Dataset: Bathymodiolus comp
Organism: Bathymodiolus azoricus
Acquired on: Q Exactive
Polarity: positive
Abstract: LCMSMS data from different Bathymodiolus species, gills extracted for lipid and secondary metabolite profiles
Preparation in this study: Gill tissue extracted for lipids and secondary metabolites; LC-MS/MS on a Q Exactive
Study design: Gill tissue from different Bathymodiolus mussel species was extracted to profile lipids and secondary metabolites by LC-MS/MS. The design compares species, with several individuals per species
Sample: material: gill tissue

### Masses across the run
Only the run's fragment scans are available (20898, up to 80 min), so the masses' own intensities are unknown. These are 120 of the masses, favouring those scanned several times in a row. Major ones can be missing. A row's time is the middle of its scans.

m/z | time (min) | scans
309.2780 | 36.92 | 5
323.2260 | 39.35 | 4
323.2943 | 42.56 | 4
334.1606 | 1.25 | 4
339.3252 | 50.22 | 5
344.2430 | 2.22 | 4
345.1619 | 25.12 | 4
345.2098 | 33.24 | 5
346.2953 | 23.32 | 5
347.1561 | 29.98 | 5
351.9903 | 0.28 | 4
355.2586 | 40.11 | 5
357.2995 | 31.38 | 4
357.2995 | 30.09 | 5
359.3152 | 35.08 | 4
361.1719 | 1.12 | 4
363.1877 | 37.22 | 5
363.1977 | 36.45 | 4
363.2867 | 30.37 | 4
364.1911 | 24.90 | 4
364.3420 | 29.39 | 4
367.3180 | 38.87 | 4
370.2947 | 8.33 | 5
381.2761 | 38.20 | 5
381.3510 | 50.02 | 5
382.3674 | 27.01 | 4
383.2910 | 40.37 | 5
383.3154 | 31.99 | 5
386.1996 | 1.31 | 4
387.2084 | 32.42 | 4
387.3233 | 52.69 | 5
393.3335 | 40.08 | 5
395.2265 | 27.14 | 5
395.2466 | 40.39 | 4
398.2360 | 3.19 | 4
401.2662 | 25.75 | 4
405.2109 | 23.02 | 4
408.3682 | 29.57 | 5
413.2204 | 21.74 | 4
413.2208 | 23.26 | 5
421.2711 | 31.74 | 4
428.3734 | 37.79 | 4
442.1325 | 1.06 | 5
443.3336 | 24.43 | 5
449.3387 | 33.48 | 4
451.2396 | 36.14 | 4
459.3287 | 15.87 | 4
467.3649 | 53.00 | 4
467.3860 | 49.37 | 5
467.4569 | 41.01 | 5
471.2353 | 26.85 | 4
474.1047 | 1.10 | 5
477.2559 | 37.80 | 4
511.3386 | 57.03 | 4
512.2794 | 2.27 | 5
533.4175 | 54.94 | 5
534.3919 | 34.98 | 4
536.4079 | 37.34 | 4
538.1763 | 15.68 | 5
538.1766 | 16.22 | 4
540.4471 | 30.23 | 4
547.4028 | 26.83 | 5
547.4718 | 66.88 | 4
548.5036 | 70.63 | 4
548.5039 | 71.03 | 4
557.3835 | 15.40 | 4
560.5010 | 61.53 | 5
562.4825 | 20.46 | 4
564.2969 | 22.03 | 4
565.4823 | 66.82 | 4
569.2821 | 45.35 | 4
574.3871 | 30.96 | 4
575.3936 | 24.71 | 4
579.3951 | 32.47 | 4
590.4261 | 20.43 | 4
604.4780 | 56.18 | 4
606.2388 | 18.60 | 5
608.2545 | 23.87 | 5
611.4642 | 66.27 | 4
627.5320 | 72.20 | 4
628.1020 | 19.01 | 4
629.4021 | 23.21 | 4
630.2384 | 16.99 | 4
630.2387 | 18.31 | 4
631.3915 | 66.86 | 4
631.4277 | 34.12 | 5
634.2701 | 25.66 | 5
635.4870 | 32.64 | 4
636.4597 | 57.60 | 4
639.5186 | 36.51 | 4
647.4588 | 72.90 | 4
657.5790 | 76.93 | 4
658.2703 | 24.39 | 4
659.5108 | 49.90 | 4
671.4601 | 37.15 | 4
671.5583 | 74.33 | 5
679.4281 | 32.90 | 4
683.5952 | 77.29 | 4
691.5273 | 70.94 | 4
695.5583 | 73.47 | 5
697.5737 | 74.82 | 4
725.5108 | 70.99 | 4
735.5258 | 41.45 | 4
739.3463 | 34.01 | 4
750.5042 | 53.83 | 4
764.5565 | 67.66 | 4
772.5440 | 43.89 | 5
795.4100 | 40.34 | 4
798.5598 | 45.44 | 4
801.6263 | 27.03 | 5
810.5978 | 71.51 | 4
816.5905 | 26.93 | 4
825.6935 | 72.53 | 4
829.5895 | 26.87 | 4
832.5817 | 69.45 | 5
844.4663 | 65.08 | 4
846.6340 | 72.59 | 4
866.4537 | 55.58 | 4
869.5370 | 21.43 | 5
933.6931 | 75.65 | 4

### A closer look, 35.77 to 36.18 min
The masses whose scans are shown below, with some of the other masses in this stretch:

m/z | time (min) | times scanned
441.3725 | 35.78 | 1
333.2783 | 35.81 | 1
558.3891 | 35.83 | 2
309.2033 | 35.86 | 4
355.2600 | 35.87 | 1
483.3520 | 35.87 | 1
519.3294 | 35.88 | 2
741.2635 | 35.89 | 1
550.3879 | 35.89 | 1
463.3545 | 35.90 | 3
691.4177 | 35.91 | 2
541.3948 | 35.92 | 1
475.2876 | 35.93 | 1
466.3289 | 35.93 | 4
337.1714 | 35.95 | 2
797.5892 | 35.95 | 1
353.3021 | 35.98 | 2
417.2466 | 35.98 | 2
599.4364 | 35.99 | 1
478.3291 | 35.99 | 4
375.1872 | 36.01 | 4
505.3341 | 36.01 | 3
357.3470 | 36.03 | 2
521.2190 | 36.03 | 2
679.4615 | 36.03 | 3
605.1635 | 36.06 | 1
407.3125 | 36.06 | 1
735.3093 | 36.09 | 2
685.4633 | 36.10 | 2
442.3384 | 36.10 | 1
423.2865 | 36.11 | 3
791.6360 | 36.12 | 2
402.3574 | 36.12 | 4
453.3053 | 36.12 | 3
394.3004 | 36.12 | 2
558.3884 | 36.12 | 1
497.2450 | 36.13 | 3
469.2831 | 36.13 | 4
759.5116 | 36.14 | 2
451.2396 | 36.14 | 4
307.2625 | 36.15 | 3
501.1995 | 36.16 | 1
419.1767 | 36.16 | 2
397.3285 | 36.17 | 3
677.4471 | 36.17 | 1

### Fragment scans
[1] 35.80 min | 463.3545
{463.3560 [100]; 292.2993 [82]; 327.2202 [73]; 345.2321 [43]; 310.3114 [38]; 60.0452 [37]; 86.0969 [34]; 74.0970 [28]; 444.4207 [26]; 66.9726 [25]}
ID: Small ions: 86.0969 C5H12N+, 74.0970 C4H12N+, 60.0452 C2H6NO+.

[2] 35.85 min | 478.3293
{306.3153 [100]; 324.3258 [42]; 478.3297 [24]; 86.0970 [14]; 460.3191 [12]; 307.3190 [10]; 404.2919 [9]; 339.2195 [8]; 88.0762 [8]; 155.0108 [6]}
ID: A weak lead: LPE O-19:2, C24H48NO6P, [M+H]+. (p = 0.69).
Fragment ions: 86.0970: C5H12N+; 88.0762: C4H10NO+; 155.0108: C3H8O5P+; 306.3153: C21H40N+; 324.3258: C21H42NO+; 404.2919: C21H43NO4P+; 460.3191: C24H47NO5P+; 478.3297: C24H49NO6P+ precursor

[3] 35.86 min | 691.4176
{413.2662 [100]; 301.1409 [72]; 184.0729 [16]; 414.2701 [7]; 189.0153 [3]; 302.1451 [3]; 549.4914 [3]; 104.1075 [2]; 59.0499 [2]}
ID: Ion C40H60NaO8+, likely [M+Na]+ of C40H60O8; structure open. (p = 0.74).
Fragment ions: 301.1409: C16H22NaO4+; 413.2662: C24H38NaO4+

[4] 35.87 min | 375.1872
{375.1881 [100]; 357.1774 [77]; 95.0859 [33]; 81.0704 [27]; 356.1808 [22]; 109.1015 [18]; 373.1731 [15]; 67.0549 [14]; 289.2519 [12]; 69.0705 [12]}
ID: Tentative composition C15H27N4O7+. The call may need more than this one scan. (p = 0.51).
Fragment ions: 67.0549: C5H7+; 69.0705: C5H9+; 81.0704: C6H9+; 95.0859: C7H11+; 109.1015: C8H13+; 357.1774: C15H25N4O6+; 375.1881: C15H27N4O7+ precursor

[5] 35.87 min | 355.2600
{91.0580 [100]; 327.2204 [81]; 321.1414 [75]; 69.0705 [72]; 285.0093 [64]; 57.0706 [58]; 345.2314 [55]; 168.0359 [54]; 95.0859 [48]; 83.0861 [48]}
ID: Small ions: 95.0859 C7H11+, 83.0861 C6H11+, 69.0705 C5H9+, 57.0706 C4H9+.

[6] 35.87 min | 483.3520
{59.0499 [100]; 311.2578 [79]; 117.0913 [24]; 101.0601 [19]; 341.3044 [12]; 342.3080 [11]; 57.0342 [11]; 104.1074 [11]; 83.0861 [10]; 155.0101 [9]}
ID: Likely PPG (8), CC(O)COC(C)COC(C)COC(C)COC(C)COC(C)COC(C)COC(C)CO or a close isomer (C24H50O9, [M+H]+). (p = 0.80). Likely class: Organooxygen compounds.
Fragment ions: 57.0342: C3H5O+; 59.0499: C3H7O+; 83.0861: C6H11+; 101.0601: C5H9O2+; 117.0913: C6H13O2+; 341.3044: C21H41O3+
Possible structures for C24H50O9 [M+H]+ (probability): PPG (8), CC(O)COC(C)COC(C)COC(C)COC(C)COC(C)COC(C)COC(C)CO, p=0.23; CC(O)COC(C)COC(C)COC(C)COCC(C)OCC(C)OCC(C)OCC(C)O, p=0.13; none of these, p=0.64

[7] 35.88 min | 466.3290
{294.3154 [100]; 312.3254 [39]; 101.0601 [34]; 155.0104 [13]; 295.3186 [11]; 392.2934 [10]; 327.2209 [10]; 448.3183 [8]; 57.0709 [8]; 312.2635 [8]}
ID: Ion C23H49NO6P+, likely [M+H]+ of C23H48NO6P; structure open. (p = 0.93). Likely class: Glycerophospholipids.
Fragment ions: 57.0709: C4H9+; 101.0601: C5H9O2+; 155.0104: C3H8O5P+; 294.3154: C20H40N+; 392.2934: C20H43NO4P+; 448.3183: C23H47NO5P+

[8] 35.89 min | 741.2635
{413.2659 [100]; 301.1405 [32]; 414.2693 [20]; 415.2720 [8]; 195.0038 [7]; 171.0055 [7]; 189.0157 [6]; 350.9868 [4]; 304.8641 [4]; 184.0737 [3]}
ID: Tentative formulas, best first: C38H42N2NaO12+, score 0.13.

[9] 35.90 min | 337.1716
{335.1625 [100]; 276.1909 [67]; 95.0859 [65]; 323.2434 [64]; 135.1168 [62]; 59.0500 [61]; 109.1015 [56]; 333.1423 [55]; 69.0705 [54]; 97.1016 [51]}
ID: Small ions: 135.1168 C10H15+, 109.1015 C8H13+, 97.1016 C7H13+, 95.0859 C7H11+, 69.0705 C5H9+.

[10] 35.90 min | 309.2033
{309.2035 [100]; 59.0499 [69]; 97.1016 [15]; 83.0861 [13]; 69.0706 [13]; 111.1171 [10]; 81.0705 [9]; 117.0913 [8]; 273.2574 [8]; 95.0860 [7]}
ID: Tentative composition C16H30NaO4+. (p = 0.64).
Fragment ions: 59.0499: C3H7O+; 69.0706: C5H9+; 81.0705: C6H9+; 83.0861: C6H11+; 95.0860: C7H11+; 97.1016: C7H13+; 111.1171: C8H15+; 117.0913: C6H13O2+; 309.2035: C16H30NaO4+ precursor
Possible structures for C16H30O4 [M+Na]+ (probability): 3-butanoyloxydodecanoic acid, CCCCCCCCCC(CC(=O)O)OC(=O)CCC, p=0.20; none of these, p=0.80

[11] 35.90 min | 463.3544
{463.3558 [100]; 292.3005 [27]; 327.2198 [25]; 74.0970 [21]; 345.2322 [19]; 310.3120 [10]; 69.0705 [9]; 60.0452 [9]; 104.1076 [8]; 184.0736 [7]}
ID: Small ions: 104.1076 C5H14NO+, 74.0970 C4H12N+, 69.0705 C5H9+, 60.0452 C2H6NO+. Possible markers: 104.1076 (choline). Tentative formulas, best first: C27H47N2O4+, score 0.10.

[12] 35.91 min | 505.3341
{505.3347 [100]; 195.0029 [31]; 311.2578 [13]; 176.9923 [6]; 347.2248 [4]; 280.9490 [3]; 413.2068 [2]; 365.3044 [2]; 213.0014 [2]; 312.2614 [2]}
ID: The ion is C24H50NaO9+. This ion alone may not settle the call.

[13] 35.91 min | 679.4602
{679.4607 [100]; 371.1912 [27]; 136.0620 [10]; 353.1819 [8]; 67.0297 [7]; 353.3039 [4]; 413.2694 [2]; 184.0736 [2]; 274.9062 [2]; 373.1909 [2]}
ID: Tentatively PPG (11), CC(O)COC(C)COC(C)COC(C)COC(C)COC(C)COC(C)COC(C)COC(C)COC(C)COC(C)CO (C33H68O12, [M+Na]+). This ion alone may not settle the call. (p = 0.58).
Fragment ions: 353.1819: C15H29O9+; 353.3039: C20H42NaO3+; 371.1912: C15H31O10+; 679.4607: C33H68NaO12+ precursor

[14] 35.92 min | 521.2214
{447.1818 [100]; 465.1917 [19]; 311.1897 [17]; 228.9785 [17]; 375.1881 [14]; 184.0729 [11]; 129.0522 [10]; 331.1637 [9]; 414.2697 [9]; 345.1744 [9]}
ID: No annotation.

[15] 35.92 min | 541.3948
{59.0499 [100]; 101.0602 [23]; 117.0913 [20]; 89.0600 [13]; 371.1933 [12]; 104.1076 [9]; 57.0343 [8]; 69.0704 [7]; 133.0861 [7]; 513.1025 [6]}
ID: Likely PPG (9), CC(O)COC(C)COC(C)COC(C)COC(C)COC(C)COC(C)COC(C)COC(C)CO or a close isomer (C27H56O10, [M+H]+). (p = 0.74). Likely class: Organooxygen compounds.
Fragment ions: 57.0343: C3H5O+; 59.0499: C3H7O+; 69.0704: C5H9+; 89.0600: C4H9O2+; 101.0602: C5H9O2+; 117.0913: C6H13O2+; 133.0861: C6H13O3+; 371.1933: C15H31O10+
Possible structures for C27H56O10 [M+H]+ (probability): PPG (9), CC(O)COC(C)COC(C)COC(C)COC(C)COC(C)COC(C)COC(C)COC(C)CO, p=0.35; none of these, p=0.65

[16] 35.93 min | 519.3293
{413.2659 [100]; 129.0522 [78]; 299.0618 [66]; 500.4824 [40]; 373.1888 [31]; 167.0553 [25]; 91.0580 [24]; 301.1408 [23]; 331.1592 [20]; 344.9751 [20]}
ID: Unassigned.

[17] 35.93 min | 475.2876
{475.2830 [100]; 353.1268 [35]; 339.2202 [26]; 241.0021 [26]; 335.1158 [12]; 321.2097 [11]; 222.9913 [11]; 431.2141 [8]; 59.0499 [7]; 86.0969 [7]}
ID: Small ions: 86.0969 C5H12N+, 59.0499 C3H7O+.

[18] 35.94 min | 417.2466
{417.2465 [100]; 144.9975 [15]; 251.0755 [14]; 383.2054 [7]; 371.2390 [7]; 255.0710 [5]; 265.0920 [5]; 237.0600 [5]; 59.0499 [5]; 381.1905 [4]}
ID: Small ions: 59.0499 C3H7O+.

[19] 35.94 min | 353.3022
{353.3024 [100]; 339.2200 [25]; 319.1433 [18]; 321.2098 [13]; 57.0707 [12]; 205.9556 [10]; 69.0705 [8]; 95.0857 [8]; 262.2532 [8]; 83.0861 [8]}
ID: Small ions: 95.0857 C7H11+, 83.0861 C6H11+, 69.0705 C5H9+, 57.0707 C4H9+.

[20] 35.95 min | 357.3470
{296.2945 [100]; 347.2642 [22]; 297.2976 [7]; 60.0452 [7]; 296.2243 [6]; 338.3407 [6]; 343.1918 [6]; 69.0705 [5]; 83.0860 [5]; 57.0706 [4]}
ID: Tentative composition C21H45N2O2+. (p = 0.65).
Fragment ions: 57.0706: C4H9+; 60.0452: C2H6NO+; 69.0705: C5H9+; 83.0860: C6H11+; 296.2945: C19H38NO+
Possible structures for C21H44N2O2 [M+H]+ (probability): 3-(hexadecanoylamino)-N,N-dimethylpropan-1-amine oxide, CCCCCCCCCCCCCCCC(=O)NCCC[N+](C)(C)[O-], p=0.24; none of these, p=0.76

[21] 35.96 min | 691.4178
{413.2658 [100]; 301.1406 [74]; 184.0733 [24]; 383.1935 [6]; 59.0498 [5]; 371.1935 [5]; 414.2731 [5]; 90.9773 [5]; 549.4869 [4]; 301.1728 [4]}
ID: Ion C40H60NaO8+, likely [M+Na]+ of C40H60O8; structure open. (p = 0.80).
Fragment ions: 59.0498: C3H7O+; 301.1406: C16H22NaO4+; 413.2658: C24H38NaO4+

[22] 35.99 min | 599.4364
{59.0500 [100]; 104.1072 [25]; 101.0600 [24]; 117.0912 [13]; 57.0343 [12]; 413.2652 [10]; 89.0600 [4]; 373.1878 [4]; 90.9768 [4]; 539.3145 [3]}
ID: Tentatively CC(O)COC(C)COC(C)COC(C)COC(C)COCC(C)OCC(C)OCC(C)OCC(C)OCC(C)O or a related isomer (C30H62O11, [M+H]+). (p = 0.51).
Fragment ions: 57.0343: C3H5O+; 59.0500: C3H7O+; 89.0600: C4H9O2+; 101.0600: C5H9O2+; 117.0912: C6H13O2+

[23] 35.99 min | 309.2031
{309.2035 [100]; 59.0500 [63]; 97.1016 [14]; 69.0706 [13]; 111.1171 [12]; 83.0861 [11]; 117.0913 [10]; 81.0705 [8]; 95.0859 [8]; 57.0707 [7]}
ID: Tentative composition C16H30NaO4+. (p = 0.64).
Fragment ions: 57.0707: C4H9+; 59.0500: C3H7O+; 69.0706: C5H9+; 81.0705: C6H9+; 83.0861: C6H11+; 95.0859: C7H11+; 97.1016: C7H13+; 111.1171: C8H15+; 117.0913: C6H13O2+; 309.2035: C16H30NaO4+ precursor
Possible structures for C16H30O4 [M+Na]+ (probability): 3-butanoyloxydodecanoic acid, CCCCCCCCCC(CC(=O)O)OC(=O)CCC, p=0.20; none of these, p=0.80

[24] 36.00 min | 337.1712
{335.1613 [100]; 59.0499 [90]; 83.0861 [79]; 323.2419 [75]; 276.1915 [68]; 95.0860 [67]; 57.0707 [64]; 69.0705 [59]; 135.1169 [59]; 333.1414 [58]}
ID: Small ions: 135.1169 C10H15+, 95.0860 C7H11+, 83.0861 C6H11+, 69.0705 C5H9+, 59.0499 C3H7O+, 57.0707 C4H9+.

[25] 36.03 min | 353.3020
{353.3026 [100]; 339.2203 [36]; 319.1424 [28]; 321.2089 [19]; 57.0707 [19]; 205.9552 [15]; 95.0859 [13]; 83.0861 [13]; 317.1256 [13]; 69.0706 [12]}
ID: Small ions: 95.0859 C7H11+, 83.0861 C6H11+, 69.0706 C5H9+, 57.0707 C4H9+.

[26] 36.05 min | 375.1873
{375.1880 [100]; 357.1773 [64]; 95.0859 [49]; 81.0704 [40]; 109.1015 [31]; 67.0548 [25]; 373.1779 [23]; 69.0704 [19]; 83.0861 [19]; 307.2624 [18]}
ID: Precursor loses H2O to 357.1773. Tentative formulas, best first: C15H27N4O7+, score 0.51. Top candidate: [M+H]+ of C15H26N4O7. Assuming C15H27N4O7+: assigned ions: 357.1773 C15H25N4O6+, 109.1015 C8H13+, 95.0859 C7H11+, 83.0861 C6H11+, 81.0704 C6H9+, 69.0704 C5H9+, 67.0548 C5H7+.

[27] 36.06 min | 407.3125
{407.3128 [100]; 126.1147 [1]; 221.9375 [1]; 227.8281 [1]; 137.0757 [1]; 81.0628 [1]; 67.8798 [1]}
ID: The ion is C23H44NaO4+. This ion alone may not settle the call.

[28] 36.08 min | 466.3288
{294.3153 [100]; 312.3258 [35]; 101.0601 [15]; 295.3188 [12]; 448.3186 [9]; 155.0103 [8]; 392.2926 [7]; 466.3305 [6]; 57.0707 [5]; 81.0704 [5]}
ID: Ion C23H49NO6P+, likely [M+H]+ of C23H48NO6P; structure open. (p = 0.95).
Fragment ions: 57.0707: C4H9+; 81.0704: C6H9+; 101.0601: C5H9O2+; 155.0103: C3H8O5P+; 294.3153: C20H40N+; 312.3258: C20H42NO+; 392.2926: C20H43NO4P+; 448.3186: C23H47NO5P+; 466.3305: C23H49NO6P+ precursor

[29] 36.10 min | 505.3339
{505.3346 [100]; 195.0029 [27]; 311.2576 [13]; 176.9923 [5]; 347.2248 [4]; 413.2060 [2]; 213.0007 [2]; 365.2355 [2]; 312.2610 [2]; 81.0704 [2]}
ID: Tentative composition C24H50NaO9+. This ion alone may not settle the call.

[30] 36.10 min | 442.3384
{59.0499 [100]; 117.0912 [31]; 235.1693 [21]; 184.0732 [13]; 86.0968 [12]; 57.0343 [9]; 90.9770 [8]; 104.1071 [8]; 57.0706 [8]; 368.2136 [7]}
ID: Likely PPG (7), CC(O)COC(C)COC(C)COC(C)COC(C)COC(C)COC(C)CO or a close isomer (C21H44O8, [M+NH4]+). (p = 0.88). Likely class: Organooxygen compounds.
Fragment ions: 57.0343: C3H5O+; 57.0706: C4H9+; 59.0499: C3H7O+; 117.0912: C6H13O2+; 235.1693: C15H23O2+
Possible structures for C21H44O8 [M+NH4]+ (probability): PPG (7), CC(O)COC(C)COC(C)COC(C)COC(C)COC(C)COC(C)CO, p=0.32; CC(O)COCC(C)OCC(C)OCC(C)OCC(C)OCC(C)OCC(C)O, p=0.06; none of these, p=0.62

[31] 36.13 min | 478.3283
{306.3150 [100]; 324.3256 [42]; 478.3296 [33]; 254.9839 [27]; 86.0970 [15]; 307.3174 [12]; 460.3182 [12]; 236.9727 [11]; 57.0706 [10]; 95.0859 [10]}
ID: A weak lead: LPE O-19:2, C24H48NO6P, [M+H]+. (p = 0.67).
Fragment ions: 57.0706: C4H9+; 86.0970: C5H12N+; 95.0859: C7H11+; 306.3150: C21H40N+; 324.3256: C21H42NO+; 460.3182: C24H47NO5P+; 478.3296: C24H49NO6P+ precursor

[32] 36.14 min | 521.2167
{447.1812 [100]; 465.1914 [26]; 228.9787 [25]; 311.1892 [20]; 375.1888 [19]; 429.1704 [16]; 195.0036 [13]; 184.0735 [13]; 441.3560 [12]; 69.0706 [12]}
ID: Small ions: 69.0706 C5H9+.

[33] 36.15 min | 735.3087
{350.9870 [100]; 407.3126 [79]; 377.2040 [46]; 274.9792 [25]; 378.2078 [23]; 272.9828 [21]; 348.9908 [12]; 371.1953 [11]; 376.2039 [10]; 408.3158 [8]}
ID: Not annotated.

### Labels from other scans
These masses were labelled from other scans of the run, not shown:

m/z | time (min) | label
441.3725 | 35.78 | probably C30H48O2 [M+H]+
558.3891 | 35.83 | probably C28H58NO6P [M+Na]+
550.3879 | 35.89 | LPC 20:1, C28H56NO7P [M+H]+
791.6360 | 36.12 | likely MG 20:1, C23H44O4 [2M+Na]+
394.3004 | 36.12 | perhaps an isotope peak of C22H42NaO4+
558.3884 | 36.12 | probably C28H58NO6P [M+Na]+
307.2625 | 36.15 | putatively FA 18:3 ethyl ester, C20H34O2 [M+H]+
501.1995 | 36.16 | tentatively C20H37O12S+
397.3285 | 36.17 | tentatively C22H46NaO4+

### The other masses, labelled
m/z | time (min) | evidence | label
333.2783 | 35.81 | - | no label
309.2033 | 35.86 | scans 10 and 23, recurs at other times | tentatively C16H30NaO4+ (perhaps background, or a peak's tail)
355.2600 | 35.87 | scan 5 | no label
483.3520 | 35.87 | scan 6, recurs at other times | likely PPG (8) or an isomer, C24H50O9 [M+H]+, usually a lab contaminant (perhaps background, or a peak's tail)
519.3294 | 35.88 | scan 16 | no label
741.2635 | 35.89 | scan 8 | no label
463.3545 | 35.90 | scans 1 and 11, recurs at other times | no label (perhaps background, or a peak's tail)
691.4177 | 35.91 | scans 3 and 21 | probably C40H60O8 [M+Na]+
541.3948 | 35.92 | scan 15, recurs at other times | likely PPG (9) or an isomer, C27H56O10 [M+H]+, usually a lab contaminant (perhaps background, or a peak's tail)
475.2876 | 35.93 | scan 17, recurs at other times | no label (perhaps background, or a peak's tail)
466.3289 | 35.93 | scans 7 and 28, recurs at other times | probably C23H48NO6P [M+H]+ (perhaps background, or a peak's tail)
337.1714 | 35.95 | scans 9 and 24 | no label
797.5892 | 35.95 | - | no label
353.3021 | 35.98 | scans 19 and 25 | no label
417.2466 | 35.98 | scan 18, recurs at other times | no label (perhaps background, or a peak's tail)
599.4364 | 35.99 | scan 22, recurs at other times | tentatively CC(O)COC(C)COC(C)COC(C)COC(C)COCC(C)OCC(C)OCC(C)OCC(C)OCC(C)O or an isomer, C30H62O11 [M+H]+, usually a lab contaminant (perhaps background, or a peak's tail)
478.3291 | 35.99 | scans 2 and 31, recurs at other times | tentatively LPE O-19:2, C24H48NO6P [M+H]+ (perhaps background, or a peak's tail)
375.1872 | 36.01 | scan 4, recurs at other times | tentatively C15H27N4O7+ (perhaps background, or a peak's tail)
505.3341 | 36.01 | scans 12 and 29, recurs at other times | probably C24H50NaO9+ (perhaps background, or a peak's tail)
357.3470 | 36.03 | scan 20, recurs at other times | tentatively C21H45N2O2+ (perhaps background, or a peak's tail)
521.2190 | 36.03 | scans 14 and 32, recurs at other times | no label (perhaps background, or a peak's tail)
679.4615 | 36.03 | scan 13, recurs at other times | tentatively PPG (11), C33H68O12 [M+Na]+, usually a lab contaminant (perhaps background, or a peak's tail)
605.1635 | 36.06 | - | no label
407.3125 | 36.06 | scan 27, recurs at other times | probably C23H44NaO4+ (perhaps background, or a peak's tail)
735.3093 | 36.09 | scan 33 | no label
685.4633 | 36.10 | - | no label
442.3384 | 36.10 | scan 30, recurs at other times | likely PPG (7) or an isomer, C21H44O8 [M+NH4]+, usually a lab contaminant (perhaps background, or a peak's tail)
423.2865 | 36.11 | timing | probably [M+K]+ of the molecule that gives 791.6360 (likely MG 20:1)
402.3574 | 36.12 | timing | probably [M+NH4]+ of the molecule that gives 791.6360 (likely MG 20:1)
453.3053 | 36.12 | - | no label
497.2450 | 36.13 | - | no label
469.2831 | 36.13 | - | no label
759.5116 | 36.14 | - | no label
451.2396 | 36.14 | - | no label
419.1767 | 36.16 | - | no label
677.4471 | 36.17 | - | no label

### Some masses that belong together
- At 36.12 min, 3 masses probably come from one molecule, likely MG 20:1 (C23H44O4): 791.6360 [2M+Na]+, 402.3574 [M+NH4]+ and 423.2865 [M+K]+.